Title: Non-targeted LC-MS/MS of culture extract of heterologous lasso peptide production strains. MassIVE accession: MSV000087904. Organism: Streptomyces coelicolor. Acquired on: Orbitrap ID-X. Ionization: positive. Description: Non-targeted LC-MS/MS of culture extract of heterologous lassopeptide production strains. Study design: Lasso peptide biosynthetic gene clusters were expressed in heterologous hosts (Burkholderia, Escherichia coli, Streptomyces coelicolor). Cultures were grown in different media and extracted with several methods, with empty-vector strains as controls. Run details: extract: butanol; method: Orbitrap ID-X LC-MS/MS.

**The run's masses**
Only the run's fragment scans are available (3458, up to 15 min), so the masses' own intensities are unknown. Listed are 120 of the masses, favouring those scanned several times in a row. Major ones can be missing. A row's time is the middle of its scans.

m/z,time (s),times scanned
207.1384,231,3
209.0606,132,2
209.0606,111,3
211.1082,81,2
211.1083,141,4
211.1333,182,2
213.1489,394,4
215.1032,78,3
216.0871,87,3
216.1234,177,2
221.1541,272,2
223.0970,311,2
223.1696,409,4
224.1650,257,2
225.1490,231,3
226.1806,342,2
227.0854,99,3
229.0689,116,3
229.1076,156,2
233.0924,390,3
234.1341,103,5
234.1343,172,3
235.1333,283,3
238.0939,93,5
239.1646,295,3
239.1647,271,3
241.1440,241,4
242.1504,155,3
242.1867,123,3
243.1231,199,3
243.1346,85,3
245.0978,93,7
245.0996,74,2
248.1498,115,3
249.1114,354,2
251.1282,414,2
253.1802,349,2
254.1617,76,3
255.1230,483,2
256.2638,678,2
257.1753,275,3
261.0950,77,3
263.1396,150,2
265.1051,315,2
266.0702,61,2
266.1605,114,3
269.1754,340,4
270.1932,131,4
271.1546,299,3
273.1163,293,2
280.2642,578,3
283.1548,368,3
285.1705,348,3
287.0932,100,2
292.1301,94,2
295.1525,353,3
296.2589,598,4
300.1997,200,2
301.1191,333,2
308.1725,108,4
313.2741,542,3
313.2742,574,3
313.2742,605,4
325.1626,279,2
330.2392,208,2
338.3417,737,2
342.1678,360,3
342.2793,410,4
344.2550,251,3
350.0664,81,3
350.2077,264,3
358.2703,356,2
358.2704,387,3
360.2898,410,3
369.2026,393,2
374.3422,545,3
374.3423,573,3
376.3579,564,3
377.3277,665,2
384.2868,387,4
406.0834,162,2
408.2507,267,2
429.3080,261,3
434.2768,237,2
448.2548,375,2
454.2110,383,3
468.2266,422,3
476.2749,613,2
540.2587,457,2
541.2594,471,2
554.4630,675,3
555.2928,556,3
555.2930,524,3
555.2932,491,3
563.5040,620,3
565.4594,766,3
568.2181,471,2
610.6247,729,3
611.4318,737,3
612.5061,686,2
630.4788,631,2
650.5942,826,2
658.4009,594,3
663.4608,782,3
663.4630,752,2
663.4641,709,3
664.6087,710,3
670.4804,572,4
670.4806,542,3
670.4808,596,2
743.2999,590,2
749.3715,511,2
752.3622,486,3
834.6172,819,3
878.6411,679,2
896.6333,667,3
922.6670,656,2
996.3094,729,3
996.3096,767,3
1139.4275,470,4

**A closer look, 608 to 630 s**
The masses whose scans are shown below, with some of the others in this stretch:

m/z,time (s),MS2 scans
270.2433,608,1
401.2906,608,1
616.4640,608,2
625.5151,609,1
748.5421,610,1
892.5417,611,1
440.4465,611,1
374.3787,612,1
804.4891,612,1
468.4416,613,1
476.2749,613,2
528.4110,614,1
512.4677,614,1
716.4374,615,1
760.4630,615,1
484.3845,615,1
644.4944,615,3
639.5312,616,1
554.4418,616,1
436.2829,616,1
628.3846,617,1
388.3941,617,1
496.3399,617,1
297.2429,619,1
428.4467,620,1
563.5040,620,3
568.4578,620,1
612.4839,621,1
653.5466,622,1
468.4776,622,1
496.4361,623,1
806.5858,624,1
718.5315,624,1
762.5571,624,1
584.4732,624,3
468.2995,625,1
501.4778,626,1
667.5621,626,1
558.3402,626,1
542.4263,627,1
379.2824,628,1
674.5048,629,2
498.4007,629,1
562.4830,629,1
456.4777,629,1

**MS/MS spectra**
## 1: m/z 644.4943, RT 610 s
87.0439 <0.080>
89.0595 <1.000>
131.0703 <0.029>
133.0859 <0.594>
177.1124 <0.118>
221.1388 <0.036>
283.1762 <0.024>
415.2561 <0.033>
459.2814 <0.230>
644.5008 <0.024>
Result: Likely formula C32H66O11 ([M+NH4]+, ion C32H70NO11+).
Fragment ions: m/z 87.0439 C4H7O2+ | m/z 89.0595 C4H9O2+ | m/z 133.0859 C6H13O3+ | m/z 177.1124 C8H17O4+ | m/z 459.2814 C20H43O11+ | m/z 644.5008 C32H70NO11+ precursor
Ranked candidates for C32H66O11 [M+NH4]+: CCCCCCCCCCCCOCCOCCOCCOCCOCCOCCOCCOCCOCCOCCO 37% | CC(C)CC(C)CC(CC(C)C)OCCOCCOCCOCCOCCOCCOCCOCCOCCOCCO 6% | CCCCCCCCCCC(C)OCCOCCOCCOCCOCCOCCOCCOCCOCCOCCO (in silico) 4% | something else 53%

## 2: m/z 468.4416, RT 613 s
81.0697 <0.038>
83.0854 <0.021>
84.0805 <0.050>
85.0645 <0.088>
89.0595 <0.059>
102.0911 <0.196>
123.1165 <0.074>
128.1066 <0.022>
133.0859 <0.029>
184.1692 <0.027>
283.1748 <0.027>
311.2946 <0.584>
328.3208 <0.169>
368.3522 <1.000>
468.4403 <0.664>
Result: Likely CCCCCCCCCCCCCCCCCC(=O)OCCN1C(C)(C)CC(O)CC1(C)C or a close isomer (C29H57NO3, [M+H]+).
Fragment ions: m/z 84.0805 C5H10N+ | m/z 85.0645 C5H9O+ | m/z 102.0911 C5H12NO+ | m/z 123.1165 C9H15+ | m/z 311.2946 C20H39O2+ | m/z 328.3208 C20H42NO2+ | m/z 368.3522 C23H46NO2+ | m/z 468.4403 C29H58NO3+ precursor

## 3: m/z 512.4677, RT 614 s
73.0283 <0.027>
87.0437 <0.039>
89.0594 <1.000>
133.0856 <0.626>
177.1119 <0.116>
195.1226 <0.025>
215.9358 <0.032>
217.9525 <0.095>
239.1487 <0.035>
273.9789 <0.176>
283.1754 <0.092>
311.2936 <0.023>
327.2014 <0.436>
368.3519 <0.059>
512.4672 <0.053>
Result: Tentative composition C31H62NO4+.
Fragment ions: m/z 368.3519 C23H46NO2+ | m/z 512.4672 C31H62NO4+ precursor

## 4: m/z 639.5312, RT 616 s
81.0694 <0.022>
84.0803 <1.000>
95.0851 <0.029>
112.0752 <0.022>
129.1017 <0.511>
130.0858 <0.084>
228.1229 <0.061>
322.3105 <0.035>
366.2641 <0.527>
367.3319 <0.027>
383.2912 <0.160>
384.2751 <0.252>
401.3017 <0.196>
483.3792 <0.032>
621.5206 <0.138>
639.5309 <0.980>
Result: Likely formula C37H70N2O6 ([M+H]+, ion C37H71N2O6+). Likely class: Carboxylic acids and derivatives.
Fragment ions: m/z 84.0803 C5H10N+ | m/z 129.1017 C6H13N2O+ | m/z 130.0858 C6H12NO2+ | m/z 228.1229 C11H18NO4+ | m/z 366.2641 C21H36NO4+ | m/z 383.2912 C21H39N2O4+ | m/z 384.2751 C21H38NO5+ | m/z 401.3017 C21H41N2O5+ | m/z 621.5206 C37H69N2O5+ (H2O lost) | m/z 639.5309 C37H71N2O6+ precursor

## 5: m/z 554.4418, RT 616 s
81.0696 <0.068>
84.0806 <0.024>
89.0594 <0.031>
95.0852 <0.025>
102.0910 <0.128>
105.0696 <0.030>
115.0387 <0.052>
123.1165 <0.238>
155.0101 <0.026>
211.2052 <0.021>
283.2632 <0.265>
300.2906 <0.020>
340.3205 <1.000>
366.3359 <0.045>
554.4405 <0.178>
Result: Composition C32H60NO6+; not identified further.
Fragment ions: m/z 81.0696 C6H9+ | m/z 102.0910 C5H12NO+ | m/z 115.0387 C5H7O3+ | m/z 123.1165 C9H15+ | m/z 283.2632 C18H35O2+ | m/z 340.3205 C21H42NO2+ | m/z 366.3359 C23H44NO2+ | m/z 554.4405 C32H60NO6+ precursor

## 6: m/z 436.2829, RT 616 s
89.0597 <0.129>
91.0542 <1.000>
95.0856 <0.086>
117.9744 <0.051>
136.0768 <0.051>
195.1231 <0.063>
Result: Tentatively the lipid LPE 16:0 (C21H44NO7P, [M+H-H2O]+). This scan alone may not settle the call.
Fragment ions: m/z 91.0542 C7H7+ | m/z 95.0856 C7H11+

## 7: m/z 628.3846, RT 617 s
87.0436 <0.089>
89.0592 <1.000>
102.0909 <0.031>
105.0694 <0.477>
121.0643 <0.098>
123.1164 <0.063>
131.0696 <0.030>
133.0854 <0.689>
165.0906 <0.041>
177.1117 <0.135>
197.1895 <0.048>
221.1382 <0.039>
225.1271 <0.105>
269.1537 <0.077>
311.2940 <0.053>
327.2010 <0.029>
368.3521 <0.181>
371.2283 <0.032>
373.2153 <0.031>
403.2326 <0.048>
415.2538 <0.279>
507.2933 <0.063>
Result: Tentative composition C36H54NO8+.
Fragment ions: m/z 87.0436 C4H7O2+ | m/z 105.0694 C8H9+ | m/z 121.0643 C8H9O+ | m/z 123.1164 C9H15+ | m/z 165.0906 C10H13O2+ | m/z 197.1895 C13H25O+ | m/z 225.1271 C16H17O+ | m/z 269.1537 C18H21O2+ | m/z 311.2940 C20H39O2+ | m/z 368.3521 C23H46NO2+ | m/z 403.2326 C20H35O8+ | m/z 507.2933 C28H43O8+

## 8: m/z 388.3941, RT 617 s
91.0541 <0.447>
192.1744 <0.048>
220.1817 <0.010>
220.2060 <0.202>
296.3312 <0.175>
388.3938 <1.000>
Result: Composition C27H50N+; not identified further.
Fragment ions: m/z 91.0541 C7H7+ | m/z 192.1744 C13H22N+ | m/z 220.2060 C15H26N+ | m/z 296.3312 C20H42N+ (C7H8 lost) | m/z 388.3938 C27H50N+ precursor

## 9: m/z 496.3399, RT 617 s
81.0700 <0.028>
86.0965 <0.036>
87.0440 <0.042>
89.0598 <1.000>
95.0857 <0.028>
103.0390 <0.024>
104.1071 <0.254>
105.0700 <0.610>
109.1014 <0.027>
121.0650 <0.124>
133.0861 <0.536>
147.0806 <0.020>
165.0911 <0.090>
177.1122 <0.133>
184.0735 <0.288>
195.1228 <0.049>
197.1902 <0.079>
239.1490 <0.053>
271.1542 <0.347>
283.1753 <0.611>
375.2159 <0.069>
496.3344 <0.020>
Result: Composition C24H51NO7P+; not identified further. Likely class: Glycerophospholipids.
Fragment ions: m/z 87.0440 C4H7O2+ | m/z 104.1071 C5H14NO+ | m/z 105.0700 C8H9+ | m/z 121.0650 C8H9O+ | m/z 165.0911 C10H13O2+ | m/z 184.0735 C5H15NO4P+ | m/z 197.1902 C13H25O+ | m/z 496.3344 C24H51NO7P+ precursor

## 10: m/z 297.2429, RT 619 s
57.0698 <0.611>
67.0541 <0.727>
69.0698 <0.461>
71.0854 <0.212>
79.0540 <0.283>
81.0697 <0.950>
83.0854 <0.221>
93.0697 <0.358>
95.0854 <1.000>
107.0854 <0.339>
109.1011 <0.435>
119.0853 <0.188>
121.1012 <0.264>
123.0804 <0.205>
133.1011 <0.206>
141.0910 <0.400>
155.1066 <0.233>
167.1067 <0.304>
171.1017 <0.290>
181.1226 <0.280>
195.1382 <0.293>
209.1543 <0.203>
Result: Composition C18H33O3+; not identified further.
Fragment ions: m/z 57.0698 C4H9+ | m/z 67.0541 C5H7+ | m/z 69.0698 C5H9+ | m/z 71.0854 C5H11+ | m/z 79.0540 C6H7+ | m/z 81.0697 C6H9+ | m/z 83.0854 C6H11+ | m/z 93.0697 C7H9+ | m/z 95.0854 C7H11+ | m/z 107.0854 C8H11+ | m/z 109.1011 C8H13+ | m/z 119.0853 C9H11+ | m/z 121.1012 C9H13+ | m/z 123.0804 C8H11O+ | m/z 133.1011 C10H13+ | m/z 141.0910 C8H13O2+ | m/z 155.1066 C9H15O2+ | m/z 167.1067 C10H15O2+ | m/z 171.1017 C9H15O3+ | m/z 181.1226 C11H17O2+ | m/z 195.1382 C12H19O2+ | m/z 209.1543 C13H21O2+ (C5H12O lost)

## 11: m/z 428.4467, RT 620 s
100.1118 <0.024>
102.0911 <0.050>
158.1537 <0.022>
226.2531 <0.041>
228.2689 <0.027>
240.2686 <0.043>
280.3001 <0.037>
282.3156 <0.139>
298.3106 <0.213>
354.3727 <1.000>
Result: Likely formula C27H57NO2 ([M+H]+, ion C27H58NO2+). Likely class: Organooxygen compounds.
Fragment ions: m/z 102.0911 C5H12NO+ | m/z 226.2531 C15H32N+ | m/z 240.2686 C16H34N+ | m/z 282.3156 C19H40N+ | m/z 298.3106 C19H40NO+ | m/z 354.3727 C23H48NO+ (C4H10O lost)

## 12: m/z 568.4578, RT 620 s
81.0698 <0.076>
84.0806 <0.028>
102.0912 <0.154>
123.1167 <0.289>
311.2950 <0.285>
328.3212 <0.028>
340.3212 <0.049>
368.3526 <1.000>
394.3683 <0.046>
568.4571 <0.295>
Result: Composition C33H62NO6+; not identified further.
Fragment ions: m/z 81.0698 C6H9+ | m/z 102.0912 C5H12NO+ | m/z 123.1167 C9H15+ | m/z 311.2950 C20H39O2+ | m/z 340.3212 C21H42NO2+ | m/z 368.3526 C23H46NO2+ | m/z 394.3683 C25H48NO2+ | m/z 568.4571 C33H62NO6+ precursor

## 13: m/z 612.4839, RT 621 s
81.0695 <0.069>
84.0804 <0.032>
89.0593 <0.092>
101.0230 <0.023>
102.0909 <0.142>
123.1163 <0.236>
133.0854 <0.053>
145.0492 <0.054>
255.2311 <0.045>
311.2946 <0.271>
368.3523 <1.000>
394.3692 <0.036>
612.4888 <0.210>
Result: Tentative composition C35H66NO7+.
Fragment ions: m/z 81.0695 C6H9+ | m/z 102.0909 C5H12NO+ | m/z 123.1163 C9H15+ | m/z 145.0492 C6H9O4+ | m/z 255.2311 C16H31O2+ | m/z 311.2946 C20H39O2+ | m/z 368.3523 C23H46NO2+ | m/z 612.4888 C35H66NO7+ precursor
Ranked candidates for C35H65NO7 [M+H]+: CCCCCCCCCCCCCCCCCC(=O)OCCN1C(C)(C)CC(OC(=O)CCC(=O)OCCO)CC1(C)C (in silico) 20% | something else 80%

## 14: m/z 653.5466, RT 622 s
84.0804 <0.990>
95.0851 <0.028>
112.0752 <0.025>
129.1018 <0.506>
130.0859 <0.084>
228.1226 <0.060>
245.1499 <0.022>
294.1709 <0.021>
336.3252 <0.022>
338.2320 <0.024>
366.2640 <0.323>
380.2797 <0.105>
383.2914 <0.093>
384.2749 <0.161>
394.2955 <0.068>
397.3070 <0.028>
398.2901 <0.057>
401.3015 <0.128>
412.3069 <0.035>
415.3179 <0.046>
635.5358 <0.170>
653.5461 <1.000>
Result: Neutral losses: H2O to 635.5358. Formula candidates: C38H73N2O6+, score 0.77. The first would be C38H72N2O6 as [M+H]+. Under C38H73N2O6+: assigned product ions: 635.5358 C38H71N2O5+, 415.3179 C22H43N2O5+, 401.3015 C21H41N2O5+, 398.2901 C22H40NO5+, 394.2955 C23H40NO4+, 384.2749 C21H38NO5+, 383.2914 C21H39N2O4+, 380.2797 C22H38NO4+, 366.2640 C21H36NO4+, 228.1226 C11H18NO4+, 130.0859 C6H12NO2+, 129.1018 C6H13N2O+, 84.0804 C5H10N+. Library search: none.

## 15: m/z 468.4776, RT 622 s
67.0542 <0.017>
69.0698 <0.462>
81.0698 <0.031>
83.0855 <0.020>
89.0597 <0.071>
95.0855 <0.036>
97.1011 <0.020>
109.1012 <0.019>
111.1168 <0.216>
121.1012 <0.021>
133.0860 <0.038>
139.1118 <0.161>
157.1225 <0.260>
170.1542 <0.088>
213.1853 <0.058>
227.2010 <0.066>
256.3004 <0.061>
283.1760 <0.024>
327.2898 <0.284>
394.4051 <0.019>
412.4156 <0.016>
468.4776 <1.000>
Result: Small ions: 170.1542 C10H20NO+, 157.1225 C9H17O2+, 139.1118 C9H15O+, 133.0860 C6H13O3+, 111.1168 C8H15+, 95.0855 C7H11+, 89.0597 C4H9O2+, 81.0698 C6H9+, 69.0698 C5H9+. Possible markers: 89.0597 (polyethylene glycol unit). No formula scored well. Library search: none.

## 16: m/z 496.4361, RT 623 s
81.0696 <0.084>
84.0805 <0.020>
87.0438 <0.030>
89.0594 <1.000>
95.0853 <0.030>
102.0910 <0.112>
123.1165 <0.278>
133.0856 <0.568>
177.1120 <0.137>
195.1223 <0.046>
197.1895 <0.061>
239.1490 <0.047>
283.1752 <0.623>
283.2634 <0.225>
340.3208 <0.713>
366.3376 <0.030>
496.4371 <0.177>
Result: Small ions: 123.1165 C9H15+, 89.0594 C4H9O2+, 81.0696 C6H9+. Possible markers: 89.0594 (polyethylene glycol unit). No formula scored well. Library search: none.

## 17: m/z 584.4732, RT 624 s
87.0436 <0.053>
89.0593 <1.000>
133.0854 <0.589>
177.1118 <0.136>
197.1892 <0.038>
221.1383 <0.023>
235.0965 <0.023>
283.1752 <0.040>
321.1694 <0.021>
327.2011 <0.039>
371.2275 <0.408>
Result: [M+NH4]+ of C30H62O9; a weak lead is CCCCCCCCCCCCCCOCCOCCOCCOCCOCCOCCOCCOCCO or something close to it.
Fragment ions: m/z 87.0436 C4H7O2+ | m/z 89.0593 C4H9O2+ | m/z 133.0854 C6H13O3+ | m/z 177.1118 C8H17O4+ | m/z 283.1752 C12H27O7+ | m/z 371.2275 C16H35O9+

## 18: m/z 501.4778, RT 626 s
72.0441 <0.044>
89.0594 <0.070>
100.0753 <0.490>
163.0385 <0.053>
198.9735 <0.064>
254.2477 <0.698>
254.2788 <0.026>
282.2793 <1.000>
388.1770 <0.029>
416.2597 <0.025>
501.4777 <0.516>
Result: Formula candidates: C33H61N2O+, score 0.66. The first would be C33H60N2O as [M+H]+. Under C33H61N2O+: fragment formulas: 282.2793 C18H36NO+, 254.2477 C16H32NO+, 100.0753 C5H10NO+, 72.0441 C3H6NO+. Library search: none.

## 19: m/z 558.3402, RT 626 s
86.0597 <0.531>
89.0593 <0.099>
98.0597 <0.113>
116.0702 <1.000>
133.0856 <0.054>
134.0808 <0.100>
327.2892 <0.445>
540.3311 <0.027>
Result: Formula candidates: C25H53NO10P+, score 0.61; C30H49NNaO7+, score 0.38. The first would be C25H52NO10P as [M+H]+. Under C25H53NO10P+: fragment formulas: 327.2892 C20H39O3+, 134.0808 C5H12NO3+, 133.0856 C6H13O3+, 116.0702 C5H10NO2+, 98.0597 C5H8NO+, 89.0593 C4H9O2+, 86.0597 C4H8NO+. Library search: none.

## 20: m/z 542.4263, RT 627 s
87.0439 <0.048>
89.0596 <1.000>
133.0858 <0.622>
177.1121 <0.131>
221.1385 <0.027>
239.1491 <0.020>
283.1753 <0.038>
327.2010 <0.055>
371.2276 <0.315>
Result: Likely formula C27H56O9 ([M+NH4]+, ion C27H60NO9+).
Fragment ions: m/z 87.0439 C4H7O2+ | m/z 89.0596 C4H9O2+ | m/z 133.0858 C6H13O3+ | m/z 177.1121 C8H17O4+ | m/z 327.2010 C14H31O8+ | m/z 371.2276 C16H35O9+
Ranked candidates for C27H56O9 [M+NH4]+: CCCCCCCCCCCOCCOCCOCCOCCOCCOCCOCCOCCO 18% | CCCCCCCCCC(C)OCCOCCOCCOCCOCCOCCOCCOCCO (in silico) 10% | CCCCCCCCC(CC)OCCOCCOCCOCCOCCOCCOCCOCCO (in silico) 4% | something else 68%

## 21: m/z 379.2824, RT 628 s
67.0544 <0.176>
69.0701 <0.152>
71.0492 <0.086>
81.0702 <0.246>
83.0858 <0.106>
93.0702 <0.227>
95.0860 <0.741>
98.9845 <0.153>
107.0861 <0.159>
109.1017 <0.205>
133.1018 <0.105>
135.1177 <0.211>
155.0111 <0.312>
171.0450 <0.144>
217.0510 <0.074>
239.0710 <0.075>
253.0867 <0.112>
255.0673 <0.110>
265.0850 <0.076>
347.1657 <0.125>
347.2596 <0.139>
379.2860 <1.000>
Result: Small ions: 109.1017 C8H13+, 107.0861 C8H11+, 95.0860 C7H11+, 93.0702 C7H9+, 83.0858 C6H11+, 81.0702 C6H9+, 71.0492 C4H7O+, 69.0701 C5H9+, 67.0544 C5H7+. No formula scored well. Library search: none.

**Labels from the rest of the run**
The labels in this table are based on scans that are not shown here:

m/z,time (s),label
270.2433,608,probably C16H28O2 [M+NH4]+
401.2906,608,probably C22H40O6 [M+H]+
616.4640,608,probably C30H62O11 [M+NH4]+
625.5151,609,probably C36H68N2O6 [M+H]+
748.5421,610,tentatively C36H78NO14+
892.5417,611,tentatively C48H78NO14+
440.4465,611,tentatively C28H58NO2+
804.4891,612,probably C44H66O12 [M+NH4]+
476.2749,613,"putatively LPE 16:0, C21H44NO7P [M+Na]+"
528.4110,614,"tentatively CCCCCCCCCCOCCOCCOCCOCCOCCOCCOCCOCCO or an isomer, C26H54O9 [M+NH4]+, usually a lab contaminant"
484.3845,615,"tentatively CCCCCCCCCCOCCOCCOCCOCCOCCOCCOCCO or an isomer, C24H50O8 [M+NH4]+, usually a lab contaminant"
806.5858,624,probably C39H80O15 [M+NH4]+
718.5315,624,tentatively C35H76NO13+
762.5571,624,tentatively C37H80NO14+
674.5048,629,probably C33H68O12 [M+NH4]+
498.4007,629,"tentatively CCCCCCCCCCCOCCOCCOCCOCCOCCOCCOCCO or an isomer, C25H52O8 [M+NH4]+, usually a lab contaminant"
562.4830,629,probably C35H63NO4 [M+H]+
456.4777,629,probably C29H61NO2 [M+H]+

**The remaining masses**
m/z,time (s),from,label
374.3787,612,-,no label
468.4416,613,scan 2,"likely CCCCCCCCCCCCCCCCCC(=O)OCCN1C(C)(C)CC(O)CC1(C)C or an isomer, C29H57NO3 [M+H]+, usually a lab contaminant"
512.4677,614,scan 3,tentatively C31H62NO4+
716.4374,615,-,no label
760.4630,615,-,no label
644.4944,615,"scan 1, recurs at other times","probably C32H66O11 [M+NH4]+ (perhaps background, or a peak's tail)"
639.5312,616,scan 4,probably C37H70N2O6 [M+H]+
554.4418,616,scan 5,C32H60NO6+
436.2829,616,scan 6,"tentatively LPE 16:0, C21H44NO7P [M+H-H2O]+"
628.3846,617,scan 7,tentatively C36H54NO8+
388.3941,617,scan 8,C27H50N+
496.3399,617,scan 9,C24H51NO7P+
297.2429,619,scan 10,C18H33O3+
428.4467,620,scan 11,probably C27H57NO2 [M+H]+
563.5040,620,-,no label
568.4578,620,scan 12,C33H62NO6+
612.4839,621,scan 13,tentatively C35H66NO7+
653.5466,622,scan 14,no label
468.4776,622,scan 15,no label
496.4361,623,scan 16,no label
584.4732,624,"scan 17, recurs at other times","tentatively CCCCCCCCCCCCCCOCCOCCOCCOCCOCCOCCOCCOCCO or an isomer, C30H62O9 [M+NH4]+, usually a lab contaminant (perhaps background, or a peak's tail)"
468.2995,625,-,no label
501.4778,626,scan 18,no label
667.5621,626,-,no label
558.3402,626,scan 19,no label
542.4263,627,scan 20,probably C27H56O9 [M+NH4]+
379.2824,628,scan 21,no label